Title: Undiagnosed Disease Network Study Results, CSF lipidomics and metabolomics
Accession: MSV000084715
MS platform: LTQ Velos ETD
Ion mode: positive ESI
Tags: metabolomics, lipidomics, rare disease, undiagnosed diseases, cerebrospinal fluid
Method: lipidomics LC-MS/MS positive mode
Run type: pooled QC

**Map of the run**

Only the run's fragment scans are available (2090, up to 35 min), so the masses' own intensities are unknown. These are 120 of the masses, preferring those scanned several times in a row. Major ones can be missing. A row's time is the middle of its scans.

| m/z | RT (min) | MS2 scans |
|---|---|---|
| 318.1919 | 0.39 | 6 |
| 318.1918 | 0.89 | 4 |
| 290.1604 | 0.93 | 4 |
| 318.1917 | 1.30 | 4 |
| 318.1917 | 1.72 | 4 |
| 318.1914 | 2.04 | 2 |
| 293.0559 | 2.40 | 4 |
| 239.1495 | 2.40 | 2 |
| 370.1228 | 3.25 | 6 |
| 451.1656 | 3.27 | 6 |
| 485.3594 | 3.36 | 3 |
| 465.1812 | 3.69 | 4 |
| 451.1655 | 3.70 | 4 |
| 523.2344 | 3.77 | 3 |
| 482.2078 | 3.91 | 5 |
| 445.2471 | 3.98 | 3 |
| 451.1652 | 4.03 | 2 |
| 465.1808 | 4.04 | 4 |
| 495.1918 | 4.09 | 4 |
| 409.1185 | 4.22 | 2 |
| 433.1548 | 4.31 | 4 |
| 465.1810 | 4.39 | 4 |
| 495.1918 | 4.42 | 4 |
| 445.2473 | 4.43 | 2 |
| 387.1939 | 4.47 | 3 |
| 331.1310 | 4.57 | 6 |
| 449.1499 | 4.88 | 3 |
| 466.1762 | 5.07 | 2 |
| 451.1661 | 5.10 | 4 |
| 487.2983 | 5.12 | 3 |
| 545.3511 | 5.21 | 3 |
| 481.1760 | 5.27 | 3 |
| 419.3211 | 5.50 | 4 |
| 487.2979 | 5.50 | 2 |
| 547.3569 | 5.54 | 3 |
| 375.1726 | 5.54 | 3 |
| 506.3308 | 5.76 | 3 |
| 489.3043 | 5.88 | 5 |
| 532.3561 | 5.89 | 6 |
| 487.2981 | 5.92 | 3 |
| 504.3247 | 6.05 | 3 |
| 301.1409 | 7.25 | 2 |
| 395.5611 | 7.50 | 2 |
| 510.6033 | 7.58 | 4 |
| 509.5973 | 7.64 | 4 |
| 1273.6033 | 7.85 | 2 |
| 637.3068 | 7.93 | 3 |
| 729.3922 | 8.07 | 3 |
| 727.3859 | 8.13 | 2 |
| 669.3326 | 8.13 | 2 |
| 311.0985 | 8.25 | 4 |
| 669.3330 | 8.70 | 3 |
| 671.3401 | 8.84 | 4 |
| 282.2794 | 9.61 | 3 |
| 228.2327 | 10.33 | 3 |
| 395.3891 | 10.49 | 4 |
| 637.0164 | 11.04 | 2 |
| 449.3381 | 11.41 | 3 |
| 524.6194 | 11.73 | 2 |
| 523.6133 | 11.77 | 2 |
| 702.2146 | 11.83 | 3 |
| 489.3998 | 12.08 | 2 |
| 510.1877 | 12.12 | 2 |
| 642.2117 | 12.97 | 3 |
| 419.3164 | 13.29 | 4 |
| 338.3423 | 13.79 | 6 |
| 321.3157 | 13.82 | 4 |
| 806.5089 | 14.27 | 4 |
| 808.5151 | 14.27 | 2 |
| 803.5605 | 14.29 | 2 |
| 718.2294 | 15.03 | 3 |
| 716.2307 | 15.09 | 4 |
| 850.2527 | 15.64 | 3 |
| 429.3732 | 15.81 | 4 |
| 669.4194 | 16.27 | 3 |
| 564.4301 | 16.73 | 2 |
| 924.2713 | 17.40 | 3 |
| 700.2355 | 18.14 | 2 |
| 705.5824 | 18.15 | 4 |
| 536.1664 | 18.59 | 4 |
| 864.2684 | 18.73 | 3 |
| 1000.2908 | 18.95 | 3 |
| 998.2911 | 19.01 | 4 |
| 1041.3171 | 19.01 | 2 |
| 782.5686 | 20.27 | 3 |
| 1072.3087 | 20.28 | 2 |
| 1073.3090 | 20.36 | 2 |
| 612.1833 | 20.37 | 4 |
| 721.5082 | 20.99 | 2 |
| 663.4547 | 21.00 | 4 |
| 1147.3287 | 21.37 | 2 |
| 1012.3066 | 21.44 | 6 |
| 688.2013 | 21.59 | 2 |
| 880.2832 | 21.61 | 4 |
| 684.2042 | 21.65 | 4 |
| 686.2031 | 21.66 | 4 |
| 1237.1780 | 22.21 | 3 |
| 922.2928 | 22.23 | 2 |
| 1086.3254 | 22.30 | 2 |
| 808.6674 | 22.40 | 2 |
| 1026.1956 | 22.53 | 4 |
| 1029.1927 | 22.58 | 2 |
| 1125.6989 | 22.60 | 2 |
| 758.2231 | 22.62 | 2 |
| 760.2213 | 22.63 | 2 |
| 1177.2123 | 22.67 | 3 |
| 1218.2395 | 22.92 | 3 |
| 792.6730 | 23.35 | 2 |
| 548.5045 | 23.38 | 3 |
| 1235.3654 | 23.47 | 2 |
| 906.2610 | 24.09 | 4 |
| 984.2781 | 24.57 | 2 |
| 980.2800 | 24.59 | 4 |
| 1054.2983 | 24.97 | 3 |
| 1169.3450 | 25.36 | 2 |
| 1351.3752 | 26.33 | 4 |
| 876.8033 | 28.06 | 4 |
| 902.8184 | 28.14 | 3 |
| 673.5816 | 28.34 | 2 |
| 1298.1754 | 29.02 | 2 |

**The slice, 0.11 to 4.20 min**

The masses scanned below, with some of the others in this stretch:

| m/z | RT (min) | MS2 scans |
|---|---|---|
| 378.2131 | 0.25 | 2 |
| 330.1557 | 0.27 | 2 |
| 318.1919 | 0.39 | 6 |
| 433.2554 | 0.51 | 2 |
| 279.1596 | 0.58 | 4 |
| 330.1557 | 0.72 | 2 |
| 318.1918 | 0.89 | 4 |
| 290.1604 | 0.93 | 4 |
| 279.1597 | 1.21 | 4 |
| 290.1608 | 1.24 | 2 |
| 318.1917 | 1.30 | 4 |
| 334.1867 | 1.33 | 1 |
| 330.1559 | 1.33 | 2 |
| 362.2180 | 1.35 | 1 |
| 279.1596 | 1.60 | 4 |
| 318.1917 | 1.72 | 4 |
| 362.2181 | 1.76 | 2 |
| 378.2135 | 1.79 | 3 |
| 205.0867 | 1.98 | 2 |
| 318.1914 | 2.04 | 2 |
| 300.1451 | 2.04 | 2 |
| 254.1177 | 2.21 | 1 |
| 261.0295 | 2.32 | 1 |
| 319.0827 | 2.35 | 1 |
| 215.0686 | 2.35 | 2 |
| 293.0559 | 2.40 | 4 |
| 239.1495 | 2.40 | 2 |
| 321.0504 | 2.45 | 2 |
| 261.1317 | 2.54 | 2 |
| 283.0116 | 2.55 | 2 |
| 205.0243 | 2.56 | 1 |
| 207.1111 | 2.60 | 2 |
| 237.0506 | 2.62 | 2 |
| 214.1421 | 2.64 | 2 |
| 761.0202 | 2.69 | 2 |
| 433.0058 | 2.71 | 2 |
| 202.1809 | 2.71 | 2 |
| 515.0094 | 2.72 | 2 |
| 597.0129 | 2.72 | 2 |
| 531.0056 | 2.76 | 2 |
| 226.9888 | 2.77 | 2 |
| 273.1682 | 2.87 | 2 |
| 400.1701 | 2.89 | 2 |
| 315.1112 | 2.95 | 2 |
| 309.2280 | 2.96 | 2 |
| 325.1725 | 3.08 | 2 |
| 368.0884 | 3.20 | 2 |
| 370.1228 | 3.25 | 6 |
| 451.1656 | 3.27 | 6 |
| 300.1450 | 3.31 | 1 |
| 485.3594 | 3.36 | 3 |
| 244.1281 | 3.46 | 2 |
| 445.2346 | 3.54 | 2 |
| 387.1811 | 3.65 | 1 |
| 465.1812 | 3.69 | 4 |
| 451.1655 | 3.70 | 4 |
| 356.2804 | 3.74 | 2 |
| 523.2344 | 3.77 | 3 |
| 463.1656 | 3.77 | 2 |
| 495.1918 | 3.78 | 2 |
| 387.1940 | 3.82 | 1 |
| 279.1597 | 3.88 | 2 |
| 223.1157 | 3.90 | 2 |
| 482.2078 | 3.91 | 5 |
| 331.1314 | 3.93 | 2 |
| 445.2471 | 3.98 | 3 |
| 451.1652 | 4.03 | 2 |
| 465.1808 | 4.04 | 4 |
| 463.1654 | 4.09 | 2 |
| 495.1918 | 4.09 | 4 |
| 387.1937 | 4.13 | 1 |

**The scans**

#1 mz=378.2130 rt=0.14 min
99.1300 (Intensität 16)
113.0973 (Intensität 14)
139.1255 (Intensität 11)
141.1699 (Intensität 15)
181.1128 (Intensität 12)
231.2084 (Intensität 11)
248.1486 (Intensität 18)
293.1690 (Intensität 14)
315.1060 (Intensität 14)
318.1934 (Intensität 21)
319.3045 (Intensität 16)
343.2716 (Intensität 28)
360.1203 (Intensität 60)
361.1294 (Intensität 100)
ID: Best ion formula, uncertain: C17H32NO8+. A better scan would help confirm this. Some main peaks are unassigned, so the spectrum may be mixed.

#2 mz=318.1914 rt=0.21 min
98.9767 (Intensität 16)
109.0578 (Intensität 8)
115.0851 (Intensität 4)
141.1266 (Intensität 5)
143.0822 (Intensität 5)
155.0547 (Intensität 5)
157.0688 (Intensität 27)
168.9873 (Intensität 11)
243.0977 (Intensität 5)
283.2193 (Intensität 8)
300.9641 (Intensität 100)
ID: Composition C15H28NO6+; not identified further. A better scan would help confirm this. Some main peaks are unassigned, so the spectrum may be mixed.

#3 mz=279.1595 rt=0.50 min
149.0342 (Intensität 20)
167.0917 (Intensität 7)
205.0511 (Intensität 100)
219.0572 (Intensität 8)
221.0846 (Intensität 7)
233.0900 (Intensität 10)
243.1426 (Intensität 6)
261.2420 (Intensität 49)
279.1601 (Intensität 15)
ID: Composition C16H23O4+; not identified further. A better scan would help confirm this. Some main peaks are unassigned, so the spectrum may be mixed.

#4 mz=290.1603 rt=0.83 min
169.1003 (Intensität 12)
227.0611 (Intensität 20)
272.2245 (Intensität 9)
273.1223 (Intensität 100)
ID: Composition C13H24NO6+; not identified further. A better scan would help confirm this.

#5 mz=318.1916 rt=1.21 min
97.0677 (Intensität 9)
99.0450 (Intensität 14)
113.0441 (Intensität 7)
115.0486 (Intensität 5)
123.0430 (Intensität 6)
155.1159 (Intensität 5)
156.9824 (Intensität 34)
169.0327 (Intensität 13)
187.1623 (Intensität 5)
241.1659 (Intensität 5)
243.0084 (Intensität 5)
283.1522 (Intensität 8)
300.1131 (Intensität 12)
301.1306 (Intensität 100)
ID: Composition C15H28NO6+; not identified further. A better scan would help confirm this. Some main peaks are unassigned, so the spectrum may be mixed.

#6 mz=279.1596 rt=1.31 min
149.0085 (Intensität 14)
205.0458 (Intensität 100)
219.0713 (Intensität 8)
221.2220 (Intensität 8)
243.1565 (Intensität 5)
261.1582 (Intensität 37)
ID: Composition C16H23O4+; not identified further. A better scan would help confirm this. Some main peaks are unassigned, so the spectrum may be mixed.

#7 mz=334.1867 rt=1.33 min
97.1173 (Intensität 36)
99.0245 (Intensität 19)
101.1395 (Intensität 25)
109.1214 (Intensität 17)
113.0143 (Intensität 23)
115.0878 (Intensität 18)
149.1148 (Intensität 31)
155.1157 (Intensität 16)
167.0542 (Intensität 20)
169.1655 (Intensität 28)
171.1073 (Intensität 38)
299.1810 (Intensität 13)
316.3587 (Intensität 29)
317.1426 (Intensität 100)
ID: Best ion formula, uncertain: C15H28NO7+. A better scan would help confirm this. Some main peaks are unassigned, so the spectrum may be mixed.

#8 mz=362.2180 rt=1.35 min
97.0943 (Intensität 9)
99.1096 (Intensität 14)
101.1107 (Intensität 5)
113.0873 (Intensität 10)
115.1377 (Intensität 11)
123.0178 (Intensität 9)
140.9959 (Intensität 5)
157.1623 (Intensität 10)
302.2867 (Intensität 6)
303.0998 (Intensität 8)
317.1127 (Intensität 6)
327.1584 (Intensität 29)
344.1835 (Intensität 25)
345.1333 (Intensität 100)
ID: Composition C17H32NO7+; not identified further. A better scan would help confirm this. Some main peaks are unassigned, so the spectrum may be mixed.

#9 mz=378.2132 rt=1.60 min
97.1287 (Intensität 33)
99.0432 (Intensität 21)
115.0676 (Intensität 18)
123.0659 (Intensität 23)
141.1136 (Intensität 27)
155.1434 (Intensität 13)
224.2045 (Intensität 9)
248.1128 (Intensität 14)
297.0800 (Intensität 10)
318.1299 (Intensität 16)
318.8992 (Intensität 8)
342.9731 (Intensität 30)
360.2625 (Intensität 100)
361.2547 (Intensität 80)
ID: Best ion formula, uncertain: C17H32NO8+. A better scan would help confirm this. Some main peaks are unassigned, so the spectrum may be mixed.

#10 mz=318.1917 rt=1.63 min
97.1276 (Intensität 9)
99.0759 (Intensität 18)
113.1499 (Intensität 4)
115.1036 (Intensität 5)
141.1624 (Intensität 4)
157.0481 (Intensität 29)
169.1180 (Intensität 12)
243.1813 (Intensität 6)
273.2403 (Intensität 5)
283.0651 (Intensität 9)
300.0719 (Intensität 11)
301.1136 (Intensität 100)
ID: Composition C15H28NO6+; not identified further. A better scan would help confirm this. Some main peaks are unassigned, so the spectrum may be mixed.

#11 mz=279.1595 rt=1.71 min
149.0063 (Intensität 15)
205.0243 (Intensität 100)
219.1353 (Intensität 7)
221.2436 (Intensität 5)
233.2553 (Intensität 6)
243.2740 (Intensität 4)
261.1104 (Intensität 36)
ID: Composition C16H23O4+; not identified further. A better scan would help confirm this. Some main peaks are unassigned, so the spectrum may be mixed.

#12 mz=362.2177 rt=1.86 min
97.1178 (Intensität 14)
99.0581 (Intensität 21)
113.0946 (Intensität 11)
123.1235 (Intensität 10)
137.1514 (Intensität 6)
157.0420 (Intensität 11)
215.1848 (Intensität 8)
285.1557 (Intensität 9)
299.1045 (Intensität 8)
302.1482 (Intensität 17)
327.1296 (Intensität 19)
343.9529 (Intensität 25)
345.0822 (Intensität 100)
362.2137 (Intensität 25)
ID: Composition C17H32NO7+; not identified further. A better scan would help confirm this. Some main peaks are unassigned, so the spectrum may be mixed.

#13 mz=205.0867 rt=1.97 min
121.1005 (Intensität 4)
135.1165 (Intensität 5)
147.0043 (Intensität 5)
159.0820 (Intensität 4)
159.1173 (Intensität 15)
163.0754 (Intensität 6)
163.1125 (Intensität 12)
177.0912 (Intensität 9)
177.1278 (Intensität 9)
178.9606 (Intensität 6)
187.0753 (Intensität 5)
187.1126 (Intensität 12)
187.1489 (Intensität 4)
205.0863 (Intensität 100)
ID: Best ion formula, uncertain: C12H13O3+. A better scan would help confirm this.

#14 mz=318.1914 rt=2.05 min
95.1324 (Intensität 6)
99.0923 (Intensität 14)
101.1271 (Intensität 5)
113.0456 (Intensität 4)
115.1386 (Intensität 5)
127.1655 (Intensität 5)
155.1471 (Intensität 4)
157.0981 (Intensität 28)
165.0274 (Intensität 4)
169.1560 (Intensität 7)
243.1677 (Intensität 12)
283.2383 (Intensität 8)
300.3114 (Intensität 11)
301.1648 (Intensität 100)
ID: Likely formula C15H24O6 ([M+NH4]+, ion C15H28NO6+). A better scan would help confirm this. (p = 0.87).
Peak assignments: 301.1648: C15H25O6+ loss of NH3

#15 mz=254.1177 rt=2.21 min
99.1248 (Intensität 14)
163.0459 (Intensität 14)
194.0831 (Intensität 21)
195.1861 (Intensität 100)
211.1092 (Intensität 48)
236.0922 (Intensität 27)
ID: Best ion formula, uncertain: C16H16NO2+. A better scan would help confirm this.

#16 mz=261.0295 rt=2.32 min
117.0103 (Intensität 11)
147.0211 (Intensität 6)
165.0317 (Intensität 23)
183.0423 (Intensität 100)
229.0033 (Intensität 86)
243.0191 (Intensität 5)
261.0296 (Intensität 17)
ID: Reads as metal adduct ion. (p = 0.72)

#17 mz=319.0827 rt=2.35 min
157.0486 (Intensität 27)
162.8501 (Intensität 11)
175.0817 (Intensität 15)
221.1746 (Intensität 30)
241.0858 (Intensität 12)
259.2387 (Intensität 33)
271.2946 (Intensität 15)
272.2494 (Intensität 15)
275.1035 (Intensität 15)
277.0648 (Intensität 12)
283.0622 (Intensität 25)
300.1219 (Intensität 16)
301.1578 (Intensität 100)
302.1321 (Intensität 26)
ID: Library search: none. No formula scored well. Losses from the precursor: 2 H2O to 283.0622.

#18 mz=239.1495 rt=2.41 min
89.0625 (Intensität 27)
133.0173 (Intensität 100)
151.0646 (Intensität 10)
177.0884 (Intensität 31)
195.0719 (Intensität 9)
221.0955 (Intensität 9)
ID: Composition C10H23O6+; not identified further. A better scan would help confirm this. Some main peaks are unassigned, so the spectrum may be mixed.

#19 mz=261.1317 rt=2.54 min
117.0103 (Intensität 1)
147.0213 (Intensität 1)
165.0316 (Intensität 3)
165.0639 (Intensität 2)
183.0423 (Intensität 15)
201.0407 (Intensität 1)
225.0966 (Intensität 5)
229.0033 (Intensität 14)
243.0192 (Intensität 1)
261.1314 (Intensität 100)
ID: Best ion formula, uncertain: C10H22NaO6+. This ion alone may not settle the call.

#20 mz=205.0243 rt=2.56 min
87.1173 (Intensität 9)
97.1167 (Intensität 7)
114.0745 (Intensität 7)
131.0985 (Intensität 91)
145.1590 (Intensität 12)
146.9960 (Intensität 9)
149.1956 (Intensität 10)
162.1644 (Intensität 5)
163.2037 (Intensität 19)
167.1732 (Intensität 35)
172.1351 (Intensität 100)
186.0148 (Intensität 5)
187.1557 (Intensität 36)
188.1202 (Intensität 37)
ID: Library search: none. No formula scored well.

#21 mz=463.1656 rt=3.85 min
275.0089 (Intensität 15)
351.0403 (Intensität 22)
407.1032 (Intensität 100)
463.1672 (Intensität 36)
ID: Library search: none. Ranked ion formulas (unconfirmed): C20H33O8P2+, score 0.43. Losses from the precursor: C4H8 to 407.1032.

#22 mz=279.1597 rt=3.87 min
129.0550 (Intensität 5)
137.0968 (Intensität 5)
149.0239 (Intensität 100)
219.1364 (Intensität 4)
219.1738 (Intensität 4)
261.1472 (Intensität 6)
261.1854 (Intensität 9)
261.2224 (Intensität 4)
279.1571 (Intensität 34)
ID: Likely formula C16H22O4 ([M+H]+, ion C16H23O4+). (p = 1.00).
Peak assignments: 129.0550: C6H9O3+ loss of C10H14O | 137.0968: C9H13O+ loss of C7H10O3 | 149.0239: C8H5O3+ loss of C8H18O | 279.1571: C16H23O4+ precursor
Chance of each structure for C16H22O4 [M+H]+: Dibutyl phthalate, CCCCOC(=O)c1ccccc1C(=O)OCCCC (0.17) | Octyl hydrogen phthalate, CCCCCCCCOC(=O)c1ccccc1C(=O)O (0.06) | Diisobutyl phthalate, CC(C)COC(=O)c1ccccc1C(=O)OCC(C)C (0.04) | something else (0.73)

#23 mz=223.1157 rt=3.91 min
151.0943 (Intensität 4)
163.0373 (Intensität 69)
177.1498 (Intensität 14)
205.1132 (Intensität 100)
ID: Composition C13H19OS+; not identified further. A better scan would help confirm this. Some main peaks are unassigned, so the spectrum may be mixed.

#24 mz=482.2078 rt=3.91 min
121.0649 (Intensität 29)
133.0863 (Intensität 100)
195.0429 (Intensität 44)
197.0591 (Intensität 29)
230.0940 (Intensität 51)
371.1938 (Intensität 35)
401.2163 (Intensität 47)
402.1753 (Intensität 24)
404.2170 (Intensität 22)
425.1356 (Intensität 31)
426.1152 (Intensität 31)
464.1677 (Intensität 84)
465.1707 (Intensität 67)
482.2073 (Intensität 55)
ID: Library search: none. No formula scored well. Small ions: 133.0863 C6H13O3+, 121.0649 C8H9O+. Commonly read as 133.0863 (polyethylene glycol unit), though other structures fit.

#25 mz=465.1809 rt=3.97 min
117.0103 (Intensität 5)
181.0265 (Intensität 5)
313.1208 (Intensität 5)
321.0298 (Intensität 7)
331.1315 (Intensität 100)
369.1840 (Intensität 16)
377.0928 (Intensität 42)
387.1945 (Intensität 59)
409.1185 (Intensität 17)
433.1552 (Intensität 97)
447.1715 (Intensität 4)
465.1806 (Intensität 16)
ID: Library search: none. Ranked ion formulas (unconfirmed): C20H35O8P2+, score 0.83. The first would be C20H34O8P2 as [M+H]+. Assuming C20H35O8P2+: assigned ions: 447.1715 C20H33O7P2+, 433.1552 C19H31O7P2+, 409.1185 C16H27O8P2+, 377.0928 C15H23O7P2+, 369.1840 C19H30O5P+, 321.0298 C11H15O7P2+, 313.1208 C15H22O5P+, 181.0265 C5H10O5P+. Losses from the precursor: CH4O to 433.1552, C4H8 to 409.1185.

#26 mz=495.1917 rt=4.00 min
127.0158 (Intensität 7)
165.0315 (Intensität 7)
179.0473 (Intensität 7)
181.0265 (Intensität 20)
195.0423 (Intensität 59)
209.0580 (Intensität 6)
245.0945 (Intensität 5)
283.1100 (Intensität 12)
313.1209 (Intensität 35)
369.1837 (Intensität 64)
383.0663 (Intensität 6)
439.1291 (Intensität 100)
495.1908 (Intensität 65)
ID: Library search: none. Ranked ion formulas (unconfirmed): C21H37O9P2+, score 0.84. The first would be C21H36O9P2 as [M+H]+. Assuming C21H37O9P2+: fragments: 439.1291 C17H29O9P2+, 383.0663 C13H21O9P2+, 369.1837 C19H30O5P+, 313.1209 C15H22O5P+, 283.1100 C14H20O4P+, 245.0945 C11H18O4P+, 209.0580 C7H14O5P+, 195.0423 C6H12O5P+, 181.0265 C5H10O5P+, 179.0473 C6H12O4P+, 165.0315 C5H10O4P+, 127.0158 C2H8O4P+. Losses from the precursor: C4H8 to 439.1291.

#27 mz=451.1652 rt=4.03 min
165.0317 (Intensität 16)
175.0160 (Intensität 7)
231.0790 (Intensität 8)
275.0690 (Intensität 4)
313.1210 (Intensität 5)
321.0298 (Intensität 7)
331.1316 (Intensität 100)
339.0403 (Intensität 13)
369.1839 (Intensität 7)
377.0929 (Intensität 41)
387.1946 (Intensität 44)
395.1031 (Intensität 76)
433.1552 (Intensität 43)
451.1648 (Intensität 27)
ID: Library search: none. Ranked ion formulas (unconfirmed): C19H33O8P2+, score 0.80; C24H29NaO5P+, score 0.14. The first would be C19H32O8P2 as [M+H]+. Assuming C19H33O8P2+: peaks explained: 433.1552 C19H31O7P2+, 395.1031 C15H25O8P2+, 377.0929 C15H23O7P2+, 369.1839 C19H30O5P+, 339.0403 C11H17O8P2+, 321.0298 C11H15O7P2+, 313.1210 C15H22O5P+, 231.0790 C10H16O4P+, 175.0160 C6H8O4P+, 165.0317 C5H10O4P+. Losses from the precursor: H2O to 433.1552, C4H8 to 395.1031.

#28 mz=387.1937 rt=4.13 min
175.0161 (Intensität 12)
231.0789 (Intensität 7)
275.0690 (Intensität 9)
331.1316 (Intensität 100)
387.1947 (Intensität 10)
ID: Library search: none. Ranked ion formulas (unconfirmed): C19H32O6P+, score 0.60; C24H28NaO3+, score 0.10. The first would be C19H31O6P as [M+H]+. Assuming C19H32O6P+: assigned ions: 331.1316 C15H24O6P+, 275.0690 C11H16O6P+, 231.0789 C10H16O4P+, 175.0161 C6H8O4P+. Losses from the precursor: C4H8 to 331.1316.

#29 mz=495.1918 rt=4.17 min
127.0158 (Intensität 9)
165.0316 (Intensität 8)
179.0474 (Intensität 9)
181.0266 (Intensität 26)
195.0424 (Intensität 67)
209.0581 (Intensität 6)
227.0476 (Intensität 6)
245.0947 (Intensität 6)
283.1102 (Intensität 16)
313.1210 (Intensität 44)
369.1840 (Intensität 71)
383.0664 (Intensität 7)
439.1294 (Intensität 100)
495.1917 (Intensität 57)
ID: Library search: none. Ranked ion formulas (unconfirmed): C21H37O9P2+, score 0.84. The first would be C21H36O9P2 as [M+H]+. Assuming C21H37O9P2+: fragment formulas: 439.1294 C17H29O9P2+, 383.0664 C13H21O9P2+, 369.1840 C19H30O5P+, 313.1210 C15H22O5P+, 283.1102 C14H20O4P+, 245.0947 C11H18O4P+, 227.0476 C10H12O4P+, 209.0581 C7H14O5P+, 195.0424 C6H12O5P+, 181.0266 C5H10O5P+, 179.0474 C6H12O4P+, 165.0316 C5H10O4P+, 127.0158 C2H8O4P+. Losses from the precursor: C4H8 to 439.1294.

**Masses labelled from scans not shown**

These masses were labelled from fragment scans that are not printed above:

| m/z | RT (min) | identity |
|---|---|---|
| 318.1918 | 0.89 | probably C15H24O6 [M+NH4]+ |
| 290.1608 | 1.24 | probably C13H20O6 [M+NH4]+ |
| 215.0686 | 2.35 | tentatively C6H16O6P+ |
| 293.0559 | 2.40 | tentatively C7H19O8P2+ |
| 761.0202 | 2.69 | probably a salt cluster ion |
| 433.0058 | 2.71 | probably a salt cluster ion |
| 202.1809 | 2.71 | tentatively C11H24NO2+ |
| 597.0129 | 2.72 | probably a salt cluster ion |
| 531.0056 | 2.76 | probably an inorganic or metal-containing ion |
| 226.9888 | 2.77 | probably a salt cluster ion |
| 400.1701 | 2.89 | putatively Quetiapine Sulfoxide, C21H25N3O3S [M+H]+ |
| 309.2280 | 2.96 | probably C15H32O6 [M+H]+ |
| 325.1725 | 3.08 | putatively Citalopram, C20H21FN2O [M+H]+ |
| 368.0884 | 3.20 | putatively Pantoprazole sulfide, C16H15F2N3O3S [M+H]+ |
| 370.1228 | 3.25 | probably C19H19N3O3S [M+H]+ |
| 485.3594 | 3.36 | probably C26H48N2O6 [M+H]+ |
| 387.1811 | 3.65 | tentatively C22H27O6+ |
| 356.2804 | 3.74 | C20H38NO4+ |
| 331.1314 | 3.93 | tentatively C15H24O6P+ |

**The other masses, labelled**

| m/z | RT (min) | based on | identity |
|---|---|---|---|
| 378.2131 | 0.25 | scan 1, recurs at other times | tentatively C17H32NO8+ (the spectrum may be mixed) (perhaps background, or a peak's tail) |
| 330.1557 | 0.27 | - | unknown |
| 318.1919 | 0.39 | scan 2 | probably C15H28NO6+ (the spectrum may be mixed) |
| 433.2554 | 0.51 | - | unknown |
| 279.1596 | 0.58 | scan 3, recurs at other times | probably C16H23O4+ (the spectrum may be mixed) (perhaps background, or a peak's tail) |
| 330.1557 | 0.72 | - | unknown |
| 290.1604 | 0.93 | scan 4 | probably C13H24NO6+ |
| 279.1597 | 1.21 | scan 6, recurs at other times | probably C16H23O4+ (the spectrum may be mixed) (perhaps background, or a peak's tail) |
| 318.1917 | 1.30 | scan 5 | probably C15H28NO6+ (the spectrum may be mixed) |
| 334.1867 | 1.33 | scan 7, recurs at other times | tentatively C15H28NO7+ (the spectrum may be mixed) (perhaps background, or a peak's tail) |
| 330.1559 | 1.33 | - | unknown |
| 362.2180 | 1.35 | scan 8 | probably C17H32NO7+ (the spectrum may be mixed) |
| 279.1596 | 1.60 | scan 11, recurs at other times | probably C16H23O4+ (the spectrum may be mixed) (perhaps background, or a peak's tail) |
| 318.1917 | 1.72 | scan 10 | probably C15H28NO6+ (the spectrum may be mixed) |
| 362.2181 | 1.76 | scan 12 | probably C17H32NO7+ (the spectrum may be mixed) |
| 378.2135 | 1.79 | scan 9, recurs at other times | tentatively C17H32NO8+ (the spectrum may be mixed) (perhaps background, or a peak's tail) |
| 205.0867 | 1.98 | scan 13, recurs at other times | tentatively C12H13O3+ (perhaps background, or a peak's tail) |
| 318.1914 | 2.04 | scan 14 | probably C15H24O6 [M+NH4]+ |
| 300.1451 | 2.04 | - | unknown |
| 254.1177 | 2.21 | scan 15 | tentatively C16H16NO2+ |
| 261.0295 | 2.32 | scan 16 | probably a metal adduct ion |
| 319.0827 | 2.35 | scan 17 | unknown |
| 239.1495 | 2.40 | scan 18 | probably C10H23O6+ (the spectrum may be mixed) |
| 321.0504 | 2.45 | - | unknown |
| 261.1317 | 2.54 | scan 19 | tentatively C10H22NaO6+ |
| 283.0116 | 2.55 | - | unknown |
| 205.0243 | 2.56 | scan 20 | unknown |
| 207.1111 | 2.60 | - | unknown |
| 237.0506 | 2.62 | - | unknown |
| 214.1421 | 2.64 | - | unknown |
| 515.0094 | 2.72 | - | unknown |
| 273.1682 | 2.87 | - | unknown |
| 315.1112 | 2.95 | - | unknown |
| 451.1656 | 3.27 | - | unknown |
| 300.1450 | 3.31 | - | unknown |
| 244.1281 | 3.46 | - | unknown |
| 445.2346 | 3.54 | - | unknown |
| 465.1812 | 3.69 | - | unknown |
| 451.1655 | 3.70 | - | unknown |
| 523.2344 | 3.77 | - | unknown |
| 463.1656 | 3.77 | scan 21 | unknown |
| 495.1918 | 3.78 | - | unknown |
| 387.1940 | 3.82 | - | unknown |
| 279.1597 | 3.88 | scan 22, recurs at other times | probably C16H22O4 [M+H]+ (perhaps background, or a peak's tail) |
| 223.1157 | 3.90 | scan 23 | probably C13H19OS+ (the spectrum may be mixed) |
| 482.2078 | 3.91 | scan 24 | unknown |
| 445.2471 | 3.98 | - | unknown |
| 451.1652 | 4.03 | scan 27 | unknown |
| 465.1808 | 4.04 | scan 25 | unknown |
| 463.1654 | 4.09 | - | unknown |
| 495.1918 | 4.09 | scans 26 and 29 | unknown |
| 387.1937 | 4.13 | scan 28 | unknown |